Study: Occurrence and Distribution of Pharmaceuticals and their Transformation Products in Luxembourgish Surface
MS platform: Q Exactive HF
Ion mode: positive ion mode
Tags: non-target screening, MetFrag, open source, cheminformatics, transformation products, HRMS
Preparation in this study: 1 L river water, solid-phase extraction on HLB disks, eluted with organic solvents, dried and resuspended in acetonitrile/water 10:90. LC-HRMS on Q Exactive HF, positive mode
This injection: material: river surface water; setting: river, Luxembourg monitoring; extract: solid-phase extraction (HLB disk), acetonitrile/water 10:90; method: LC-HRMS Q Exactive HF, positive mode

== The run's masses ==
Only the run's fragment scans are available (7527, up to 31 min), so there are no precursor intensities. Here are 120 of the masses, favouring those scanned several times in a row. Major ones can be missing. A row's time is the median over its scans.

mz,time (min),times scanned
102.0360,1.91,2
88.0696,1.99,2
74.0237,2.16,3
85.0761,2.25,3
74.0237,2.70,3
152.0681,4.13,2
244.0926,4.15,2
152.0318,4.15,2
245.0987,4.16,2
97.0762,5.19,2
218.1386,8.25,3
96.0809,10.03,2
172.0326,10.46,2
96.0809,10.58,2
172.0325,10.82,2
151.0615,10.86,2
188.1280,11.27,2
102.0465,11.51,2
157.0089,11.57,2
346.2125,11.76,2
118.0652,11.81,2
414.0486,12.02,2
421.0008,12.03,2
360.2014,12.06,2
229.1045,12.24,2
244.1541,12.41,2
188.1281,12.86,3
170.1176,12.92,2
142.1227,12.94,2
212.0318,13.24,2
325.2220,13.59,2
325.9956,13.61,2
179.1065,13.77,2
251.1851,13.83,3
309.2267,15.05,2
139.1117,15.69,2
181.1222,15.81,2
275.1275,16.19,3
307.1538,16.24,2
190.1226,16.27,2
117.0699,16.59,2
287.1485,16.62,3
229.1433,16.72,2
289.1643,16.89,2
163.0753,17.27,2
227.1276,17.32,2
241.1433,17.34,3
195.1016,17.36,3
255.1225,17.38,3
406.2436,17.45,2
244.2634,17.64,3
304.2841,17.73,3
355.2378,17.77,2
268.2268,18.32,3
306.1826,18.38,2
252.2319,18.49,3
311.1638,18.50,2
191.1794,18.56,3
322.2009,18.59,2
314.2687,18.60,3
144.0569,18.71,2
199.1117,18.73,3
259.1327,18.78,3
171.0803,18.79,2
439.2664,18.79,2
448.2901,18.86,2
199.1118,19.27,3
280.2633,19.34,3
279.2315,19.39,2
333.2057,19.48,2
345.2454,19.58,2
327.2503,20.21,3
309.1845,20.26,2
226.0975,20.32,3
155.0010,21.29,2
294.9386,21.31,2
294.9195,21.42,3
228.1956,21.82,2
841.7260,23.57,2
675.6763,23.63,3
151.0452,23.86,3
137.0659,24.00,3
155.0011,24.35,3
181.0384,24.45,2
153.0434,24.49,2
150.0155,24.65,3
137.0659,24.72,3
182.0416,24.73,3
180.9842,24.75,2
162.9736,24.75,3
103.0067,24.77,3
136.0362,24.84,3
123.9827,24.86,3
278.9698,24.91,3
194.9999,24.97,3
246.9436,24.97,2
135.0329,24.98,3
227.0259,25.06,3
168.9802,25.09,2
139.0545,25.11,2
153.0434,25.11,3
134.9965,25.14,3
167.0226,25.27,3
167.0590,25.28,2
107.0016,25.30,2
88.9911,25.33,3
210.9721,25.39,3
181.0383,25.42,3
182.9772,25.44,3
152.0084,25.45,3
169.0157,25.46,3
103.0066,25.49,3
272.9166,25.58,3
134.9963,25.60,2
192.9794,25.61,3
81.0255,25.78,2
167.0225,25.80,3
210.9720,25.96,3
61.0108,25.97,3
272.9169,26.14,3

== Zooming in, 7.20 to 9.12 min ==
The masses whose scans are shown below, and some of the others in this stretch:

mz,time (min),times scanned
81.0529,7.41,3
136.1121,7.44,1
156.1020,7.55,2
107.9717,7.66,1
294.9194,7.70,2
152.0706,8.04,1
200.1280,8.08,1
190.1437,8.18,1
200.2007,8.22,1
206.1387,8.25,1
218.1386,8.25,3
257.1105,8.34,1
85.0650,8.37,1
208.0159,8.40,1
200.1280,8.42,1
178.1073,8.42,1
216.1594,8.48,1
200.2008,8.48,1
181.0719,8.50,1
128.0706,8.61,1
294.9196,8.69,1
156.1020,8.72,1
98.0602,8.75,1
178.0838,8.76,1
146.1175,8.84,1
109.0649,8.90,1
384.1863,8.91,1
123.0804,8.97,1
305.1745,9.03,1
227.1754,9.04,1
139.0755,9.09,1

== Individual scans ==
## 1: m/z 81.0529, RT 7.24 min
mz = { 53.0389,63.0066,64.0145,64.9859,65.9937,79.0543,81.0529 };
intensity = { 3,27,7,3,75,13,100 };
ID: Best ion formula, uncertain: C5H6N+. What was isolated is the M+1 isotope of that ion.

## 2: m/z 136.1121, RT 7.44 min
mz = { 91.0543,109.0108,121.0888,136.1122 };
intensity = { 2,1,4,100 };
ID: Composition C9H14N+; not identified further.
Annotated peaks: 91.0543 = C7H7+ loss of C2H7N; 121.0888 = C8H11N+•; 136.1122 = C9H14N+ (precursor)

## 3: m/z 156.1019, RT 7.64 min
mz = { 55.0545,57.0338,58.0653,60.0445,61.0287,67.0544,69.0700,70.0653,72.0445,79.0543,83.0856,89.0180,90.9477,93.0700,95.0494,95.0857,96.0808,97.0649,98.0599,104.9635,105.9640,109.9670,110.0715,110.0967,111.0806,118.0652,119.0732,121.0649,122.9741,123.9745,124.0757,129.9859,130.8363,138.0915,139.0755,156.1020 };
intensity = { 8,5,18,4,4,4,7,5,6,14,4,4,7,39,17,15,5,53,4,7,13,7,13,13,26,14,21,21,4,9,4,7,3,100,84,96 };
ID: Composition C8H14NO2+; not identified further.
Annotated peaks: 55.0545 = C4H7+; 57.0338 = C3H5O+ loss of C5H9NO; 58.0653 = C3H8N+ loss of C5H6O2; 60.0445 = C2H6NO+ loss of C6H8O; 61.0287 = C2H5O2+ loss of C6H9N; 67.0544 = C5H7+ loss of C3H7NO2; 69.0700 = C5H9+ loss of C3H5NO2; 70.0653 = C4H8N+ loss of C4H6O2; 72.0445 = C3H6NO+ loss of C5H8O; 79.0543 = C6H7+ loss of C2H7NO2; 83.0856 = C6H11+ loss of C2H3NO2; 93.0700 = C7H9+ loss of CH5NO2; 95.0494 = C6H7O+ loss of C2H7NO; 95.0857 = C7H11+ loss of CH3NO2; 96.0808 = C6H10N+ loss of C2H4O2; 97.0649 = C6H9O+ loss of C2H5NO; 98.0599 = C5H8NO+ loss of C3H6O; 110.0967 = C7H12N+ loss of CH2O2; 111.0806 = C7H11O+ loss of CH3NO; 119.0732 = C8H9N+•; 121.0649 = C8H9O+ loss of H2O + NH3; 124.0757 = C7H10NO+ loss of CH4O; 138.0915 = C8H12NO+ loss of H2O; 139.0755 = C8H11O2+ loss of NH3; 156.1020 = C8H14NO2+ (precursor)

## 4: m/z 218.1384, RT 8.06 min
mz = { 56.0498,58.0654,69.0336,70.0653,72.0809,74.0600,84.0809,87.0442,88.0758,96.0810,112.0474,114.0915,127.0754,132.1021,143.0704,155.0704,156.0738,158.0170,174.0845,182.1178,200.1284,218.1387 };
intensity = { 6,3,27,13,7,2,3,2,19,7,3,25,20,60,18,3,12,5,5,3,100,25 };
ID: Composition C10H20NO4+; not identified further.
Annotated peaks: 56.0498 = C3H6N+; 69.0336 = C4H5O+; 70.0653 = C4H8N+; 72.0809 = C4H10N+; 88.0758 = C4H10NO+; 96.0810 = C6H10N+; 114.0915 = C6H12NO+; 127.0754 = C7H11O2+ loss of C3H9NO2; 132.1021 = C6H14NO2+ loss of C4H6O2; 143.0704 = C7H11O3+ loss of C3H9NO; 200.1284 = C10H18NO3+ loss of H2O; 218.1387 = C10H20NO4+ (precursor)

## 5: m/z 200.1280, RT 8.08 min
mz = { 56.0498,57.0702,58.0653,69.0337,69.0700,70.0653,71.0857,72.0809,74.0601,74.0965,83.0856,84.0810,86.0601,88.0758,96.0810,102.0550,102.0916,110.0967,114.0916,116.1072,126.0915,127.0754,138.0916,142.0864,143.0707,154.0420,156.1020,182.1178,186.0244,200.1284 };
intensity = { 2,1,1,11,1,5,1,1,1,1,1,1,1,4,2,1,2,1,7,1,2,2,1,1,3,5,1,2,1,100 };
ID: Composition C10H18NO3+; not identified further.
Annotated peaks: 56.0498 = C3H6N+; 57.0702 = C4H9+; 58.0653 = C3H8N+; 69.0337 = C4H5O+; 69.0700 = C5H9+; 70.0653 = C4H8N+; 71.0857 = C5H11+; 72.0809 = C4H10N+; 74.0601 = C3H8NO+; 74.0965 = C4H12N+; 83.0856 = C6H11+; 84.0810 = C5H10N+; 86.0601 = C4H8NO+; 88.0758 = C4H10NO+; 96.0810 = C6H10N+; 102.0550 = C4H8NO2+ loss of C6H10O; 102.0916 = C5H12NO+ loss of C5H6O2; 110.0967 = C7H12N+ loss of C3H6O3; 114.0916 = C6H12NO+ loss of C4H6O2; 116.1072 = C6H14NO+ loss of C4H4O2; 126.0915 = C7H12NO+ loss of C3H6O2; 127.0754 = C7H11O2+ loss of C3H7NO; 138.0916 = C8H12NO+ loss of C2H6O2; 142.0864 = C7H12NO2+ loss of C3H6O; 143.0707 = C7H11O3+ loss of C3H7N; 156.1020 = C8H14NO2+ loss of C2H4O; 182.1178 = C10H16NO2+ loss of H2O; 200.1284 = C10H18NO3+ (precursor)

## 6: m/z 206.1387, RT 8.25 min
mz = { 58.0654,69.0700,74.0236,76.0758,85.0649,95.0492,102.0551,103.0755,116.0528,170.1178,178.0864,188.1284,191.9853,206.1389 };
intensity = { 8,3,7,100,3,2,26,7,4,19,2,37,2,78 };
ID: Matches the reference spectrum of Dexpanthenol. Formula C9H19NO4, ion [M+H]+, structure CC(C)(CO)C(O)C(=O)NCCCO. Belongs to Fatty Acyls.
Annotated peaks: 58.0654 = C3H8N+; 69.0700 = C5H9+; 74.0236 = C2H4NO2+; 76.0758 = C3H10NO+; 85.0649 = C5H9O+; 95.0492 = C6H7O+; 102.0551 = C4H8NO2+ (*C(=O)NCCCO); 103.0755 = C5H11O2+ (*C(O)C(C)(C)CO); 170.1178 = C9H16NO2+ loss of 2 H2O; 188.1284 = C9H18NO3+ loss of H2O; 206.1389 = C9H20NO4+ (precursor)

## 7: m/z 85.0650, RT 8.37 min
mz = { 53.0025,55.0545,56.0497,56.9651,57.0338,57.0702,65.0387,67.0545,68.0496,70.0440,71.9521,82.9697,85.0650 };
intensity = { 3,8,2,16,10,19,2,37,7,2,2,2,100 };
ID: C5H9O+; most likely C5H8O as [M+H]+. No structure assigned.
Annotated peaks: 55.0545 = C4H7+ loss of CH2O; 57.0338 = C3H5O+ loss of C2H4; 57.0702 = C4H9+ loss of CO; 67.0545 = C5H7+ loss of H2O; 85.0650 = C5H9O+ (precursor)
Structure candidates for C5H8O [M+H]+, most likely first: 0.12 Cyclopentanone, O=C1CCCC1; 0.88 other

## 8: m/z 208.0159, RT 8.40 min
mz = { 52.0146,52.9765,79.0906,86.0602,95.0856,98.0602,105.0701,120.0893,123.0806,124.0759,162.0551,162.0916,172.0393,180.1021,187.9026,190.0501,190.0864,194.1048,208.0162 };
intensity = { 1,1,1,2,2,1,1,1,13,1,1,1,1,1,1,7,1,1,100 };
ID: No annotation.

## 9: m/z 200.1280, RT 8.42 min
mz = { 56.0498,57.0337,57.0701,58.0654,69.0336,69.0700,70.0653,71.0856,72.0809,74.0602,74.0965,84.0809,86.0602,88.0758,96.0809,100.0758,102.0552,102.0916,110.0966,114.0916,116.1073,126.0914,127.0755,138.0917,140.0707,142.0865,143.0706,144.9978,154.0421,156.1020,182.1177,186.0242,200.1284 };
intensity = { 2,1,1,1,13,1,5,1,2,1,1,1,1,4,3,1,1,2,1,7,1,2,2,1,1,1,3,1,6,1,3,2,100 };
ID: Composition C10H18NO3+; not identified further.
Annotated peaks: 56.0498 = C3H6N+; 57.0337 = C3H5O+; 57.0701 = C4H9+; 58.0654 = C3H8N+; 69.0336 = C4H5O+; 69.0700 = C5H9+; 70.0653 = C4H8N+; 71.0856 = C5H11+; 72.0809 = C4H10N+; 74.0602 = C3H8NO+; 74.0965 = C4H12N+; 84.0809 = C5H10N+; 86.0602 = C4H8NO+; 88.0758 = C4H10NO+; 96.0809 = C6H10N+; 100.0758 = C5H10NO+; 102.0552 = C4H8NO2+ loss of C6H10O; 102.0916 = C5H12NO+ loss of C5H6O2; 110.0966 = C7H12N+ loss of C3H6O3; 114.0916 = C6H12NO+ loss of C4H6O2; 116.1073 = C6H14NO+ loss of C4H4O2; 126.0914 = C7H12NO+ loss of C3H6O2; 127.0755 = C7H11O2+ loss of C3H7NO; 138.0917 = C8H12NO+ loss of C2H6O2; 140.0707 = C7H10NO2+ loss of C3H8O; 142.0865 = C7H12NO2+ loss of C3H6O; 143.0706 = C7H11O3+ loss of C3H7N; 156.1020 = C8H14NO2+ loss of C2H4O; 182.1177 = C10H16NO2+ loss of H2O; 200.1284 = C10H18NO3+ (precursor)

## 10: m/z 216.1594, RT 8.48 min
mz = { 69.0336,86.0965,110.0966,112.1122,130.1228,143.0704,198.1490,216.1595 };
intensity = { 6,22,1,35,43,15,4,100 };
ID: C11H22NO3+; most likely C11H21NO3 as [M+H]+. No structure assigned.
Annotated peaks: 69.0336 = C4H5O+; 86.0965 = C5H12N+; 112.1122 = C7H14N+; 130.1228 = C7H16NO+ loss of C4H6O2; 143.0704 = C7H11O3+ loss of C4H11N; 198.1490 = C11H20NO2+ loss of H2O; 216.1595 = C11H22NO3+ (precursor)
Structure candidates for C11H21NO3 [M+H]+, most likely first: 0.14 [3-(butylamino)-2-hydroxypropyl] 2-methylprop-2-enoate, C=C(C)C(=O)OCC(O)CNCCCC; 0.04 [3-(diethylamino)-2-hydroxypropyl] 2-methylprop-2-enoate, C=C(C)C(=O)OCC(O)CN(CC)CC; 0.82 other

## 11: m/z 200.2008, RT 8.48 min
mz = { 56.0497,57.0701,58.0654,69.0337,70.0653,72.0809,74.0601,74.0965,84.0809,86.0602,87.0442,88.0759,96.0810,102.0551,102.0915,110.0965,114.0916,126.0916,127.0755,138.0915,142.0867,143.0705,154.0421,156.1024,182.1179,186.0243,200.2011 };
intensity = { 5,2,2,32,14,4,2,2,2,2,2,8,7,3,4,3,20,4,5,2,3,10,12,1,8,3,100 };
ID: C12H26NO+; most likely C12H25NO as [M+H]+. No structure assigned.
Annotated peaks: 56.0497 = C3H6N+; 57.0701 = C4H9+; 58.0654 = C3H8N+; 69.0337 = C4H5O+; 70.0653 = C4H8N+; 72.0809 = C4H10N+; 74.0601 = C3H8NO+; 74.0965 = C4H12N+; 84.0809 = C5H10N+; 86.0602 = C4H8NO+; 88.0759 = C4H10NO+; 96.0810 = C6H10N+; 102.0915 = C5H12NO+ loss of C7H14; 110.0965 = C7H12N+; 114.0916 = C6H12NO+ loss of C6H14; 200.2011 = C12H26NO+ (precursor)

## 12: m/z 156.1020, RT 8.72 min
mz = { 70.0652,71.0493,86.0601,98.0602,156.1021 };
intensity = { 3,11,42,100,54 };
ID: Composition C8H14NO2+; not identified further.
Annotated peaks: 71.0493 = C4H7O+ loss of C4H7NO; 86.0601 = C4H8NO+ loss of C4H6O; 98.0602 = C5H8NO+ loss of C3H6O; 156.1021 = C8H14NO2+ (precursor)

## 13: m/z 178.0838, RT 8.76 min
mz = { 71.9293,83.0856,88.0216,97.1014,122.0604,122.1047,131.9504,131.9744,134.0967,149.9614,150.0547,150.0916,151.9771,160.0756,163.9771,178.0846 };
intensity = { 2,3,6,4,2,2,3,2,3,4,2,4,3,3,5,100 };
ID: Composition C8H13NNaO2+; not identified further. Another ion of the same compound would help confirm this.

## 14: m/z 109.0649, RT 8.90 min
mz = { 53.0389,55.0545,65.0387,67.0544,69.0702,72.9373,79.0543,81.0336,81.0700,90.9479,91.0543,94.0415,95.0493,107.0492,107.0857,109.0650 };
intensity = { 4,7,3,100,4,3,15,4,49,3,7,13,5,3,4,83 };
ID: Composition C7H9O+; not identified further.
Annotated peaks: 55.0545 = C4H7+ loss of C3H2O; 67.0544 = C5H7+ loss of C2H2O; 79.0543 = C6H7+ loss of CH2O; 81.0336 = C5H5O+ loss of C2H4; 81.0700 = C6H9+ loss of CO; 91.0543 = C7H7+ loss of H2O; 94.0415 = C6H6O+•; 95.0493 = C6H7O+ loss of CH2; 109.0650 = C7H9O+ (precursor)

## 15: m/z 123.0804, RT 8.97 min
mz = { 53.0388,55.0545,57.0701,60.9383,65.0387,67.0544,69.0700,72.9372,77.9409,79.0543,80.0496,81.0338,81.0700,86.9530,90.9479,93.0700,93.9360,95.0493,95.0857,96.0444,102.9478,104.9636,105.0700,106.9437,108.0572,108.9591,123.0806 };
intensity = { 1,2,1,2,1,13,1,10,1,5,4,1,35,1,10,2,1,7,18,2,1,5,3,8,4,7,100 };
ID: C8H11O+; most likely C8H10O as [M+H]+. No structure assigned. Class: Phenols.
Annotated peaks: 55.0545 = C4H7+ loss of C4H4O; 67.0544 = C5H7+ loss of C3H4O; 79.0543 = C6H7+ loss of C2H4O; 81.0700 = C6H9+ loss of C2H2O; 93.0700 = C7H9+ loss of CH2O; 95.0493 = C6H7O+ loss of C2H4; 95.0857 = C7H11+ loss of CO; 105.0700 = C8H9+ loss of H2O; 108.0572 = C7H8O+•; 123.0806 = C8H11O+ (precursor)
Structure candidates for C8H10O [M+H]+, most likely first: 0.06 3,4-Xylenol, Cc1ccc(O)cc1C; 0.04 2-Methylbenzyl alcohol, Cc1ccccc1CO; 0.04 2,4-dimethylphenol, Cc1ccc(O)c(C)c1; 0.04 4-Ethylphenol, CCc1ccc(O)cc1; 0.04 2,6-Xylenol, Cc1cccc(C)c1O; 0.78 other

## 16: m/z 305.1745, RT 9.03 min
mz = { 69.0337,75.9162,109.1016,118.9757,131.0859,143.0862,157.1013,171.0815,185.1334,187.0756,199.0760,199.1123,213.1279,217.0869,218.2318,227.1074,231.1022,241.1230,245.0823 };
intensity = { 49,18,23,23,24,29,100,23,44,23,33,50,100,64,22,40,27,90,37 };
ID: Composition C18H25O4+; not identified further.
Annotated peaks: 69.0337 = C4H5O+; 109.1016 = C8H13+; 131.0859 = C10H11+; 143.0862 = C11H11+; 157.1013 = C12H13+; 171.0815 = C12H11O+; 185.1334 = C14H17+; 187.0756 = C12H11O2+; 199.1123 = C14H15O+; 213.1279 = C15H17O+ loss of C3H8O3; 217.0869 = C13H13O3+ loss of C5H12O; 227.1074 = C15H15O2+; 231.1022 = C14H15O3+ loss of C4H10O; 241.1230 = C16H17O2+
Structure candidates for C18H24O4 [M+H]+, most likely first: 0.31 COC(=O)C(C(=O)OC)=C1C=C2C=C(C)CCC2C(C)(C)C1; 0.04 CCOC12CC3CCC(O)C4C=CC(C1=C(C)C(=O)O2)C34C (in silico); 0.65 other

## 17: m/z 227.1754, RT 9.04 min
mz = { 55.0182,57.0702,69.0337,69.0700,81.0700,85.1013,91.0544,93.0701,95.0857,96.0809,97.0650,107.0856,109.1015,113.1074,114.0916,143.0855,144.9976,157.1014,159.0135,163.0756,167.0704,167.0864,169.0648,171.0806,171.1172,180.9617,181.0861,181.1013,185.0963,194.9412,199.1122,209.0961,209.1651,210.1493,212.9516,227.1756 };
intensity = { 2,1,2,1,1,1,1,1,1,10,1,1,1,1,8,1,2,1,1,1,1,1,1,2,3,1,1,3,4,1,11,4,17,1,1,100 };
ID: Composition C12H23N2O2+; not identified further.
Annotated peaks: 55.0182 = C3H3O+; 57.0702 = C4H9+; 69.0337 = C4H5O+; 69.0700 = C5H9+; 81.0700 = C6H9+; 85.1013 = C6H13+; 91.0544 = C7H7+; 93.0701 = C7H9+; 95.0857 = C7H11+; 96.0809 = C6H10N+; 97.0650 = C6H9O+; 107.0856 = C8H11+; 109.1015 = C8H13+; 113.1074 = C6H13N2+; 114.0916 = C6H12NO+; 209.1651 = C12H21N2O+ loss of H2O; 210.1493 = C12H20NO2+ loss of NH3; 227.1756 = C12H23N2O2+ (precursor)

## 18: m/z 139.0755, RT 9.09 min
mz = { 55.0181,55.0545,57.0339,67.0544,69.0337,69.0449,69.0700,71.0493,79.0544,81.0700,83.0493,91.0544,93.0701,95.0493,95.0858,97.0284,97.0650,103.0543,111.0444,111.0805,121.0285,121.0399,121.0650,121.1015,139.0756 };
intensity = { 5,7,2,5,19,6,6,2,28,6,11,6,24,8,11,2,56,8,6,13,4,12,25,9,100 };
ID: Composition C8H11O2+; not identified further.
Annotated peaks: 55.0181 = C3H3O+ loss of C5H8O; 55.0545 = C4H7+ loss of C4H4O2; 67.0544 = C5H7+ loss of C3H4O2; 69.0337 = C4H5O+ loss of C4H6O; 69.0700 = C5H9+ loss of C3H2O2; 79.0544 = C6H7+ loss of C2H4O2; 81.0700 = C6H9+ loss of C2H2O2; 83.0493 = C5H7O+ loss of C3H4O; 91.0544 = C7H7+ loss of CH4O2; 93.0701 = C7H9+ loss of CH2O2; 95.0493 = C6H7O+ loss of C2H4O; 95.0858 = C7H11+ loss of CO2; 97.0650 = C6H9O+ loss of C2H2O; 103.0543 = C8H7+ loss of 2 H2O; 111.0444 = C6H7O2+ loss of C2H4; 111.0805 = C7H11O+ loss of CO; 121.0650 = C8H9O+ loss of H2O; 139.0756 = C8H11O2+ (precursor)

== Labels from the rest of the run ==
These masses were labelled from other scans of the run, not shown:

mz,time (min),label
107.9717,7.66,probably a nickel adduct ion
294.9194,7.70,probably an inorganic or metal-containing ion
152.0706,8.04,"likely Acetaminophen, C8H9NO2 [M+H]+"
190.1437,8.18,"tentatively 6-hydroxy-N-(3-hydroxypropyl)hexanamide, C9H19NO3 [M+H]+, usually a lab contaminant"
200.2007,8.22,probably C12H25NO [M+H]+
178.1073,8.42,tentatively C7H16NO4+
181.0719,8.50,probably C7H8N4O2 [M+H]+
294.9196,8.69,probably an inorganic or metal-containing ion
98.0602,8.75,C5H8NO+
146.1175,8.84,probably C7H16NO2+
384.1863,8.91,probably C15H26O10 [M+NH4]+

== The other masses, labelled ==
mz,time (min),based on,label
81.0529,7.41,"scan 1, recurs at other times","perhaps an isotope peak of C5H6N+ (perhaps background, or a peak's tail)"
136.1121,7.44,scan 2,C9H14N+
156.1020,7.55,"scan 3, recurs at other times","C8H14NO2+ (perhaps background, or a peak's tail)"
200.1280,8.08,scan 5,C10H18NO3+
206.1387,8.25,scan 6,"putatively Dexpanthenol, C9H19NO4 [M+H]+"
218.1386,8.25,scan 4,C10H20NO4+
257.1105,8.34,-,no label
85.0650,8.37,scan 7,probably C5H8O [M+H]+
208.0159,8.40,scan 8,no label
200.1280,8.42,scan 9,C10H18NO3+
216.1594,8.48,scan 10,probably C11H21NO3 [M+H]+
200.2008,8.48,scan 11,probably C12H25NO [M+H]+
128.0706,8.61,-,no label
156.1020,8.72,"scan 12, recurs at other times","C8H14NO2+ (perhaps background, or a peak's tail)"
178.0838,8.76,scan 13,probably C8H13NNaO2+
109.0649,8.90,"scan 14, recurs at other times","C7H9O+ (perhaps background, or a peak's tail)"
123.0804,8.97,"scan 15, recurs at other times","probably C8H10O [M+H]+ (perhaps background, or a peak's tail)"
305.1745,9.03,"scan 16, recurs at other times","C18H25O4+ (perhaps background, or a peak's tail)"
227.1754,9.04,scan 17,C12H23N2O2+
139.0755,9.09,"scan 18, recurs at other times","C8H11O2+ (perhaps background, or a peak's tail)"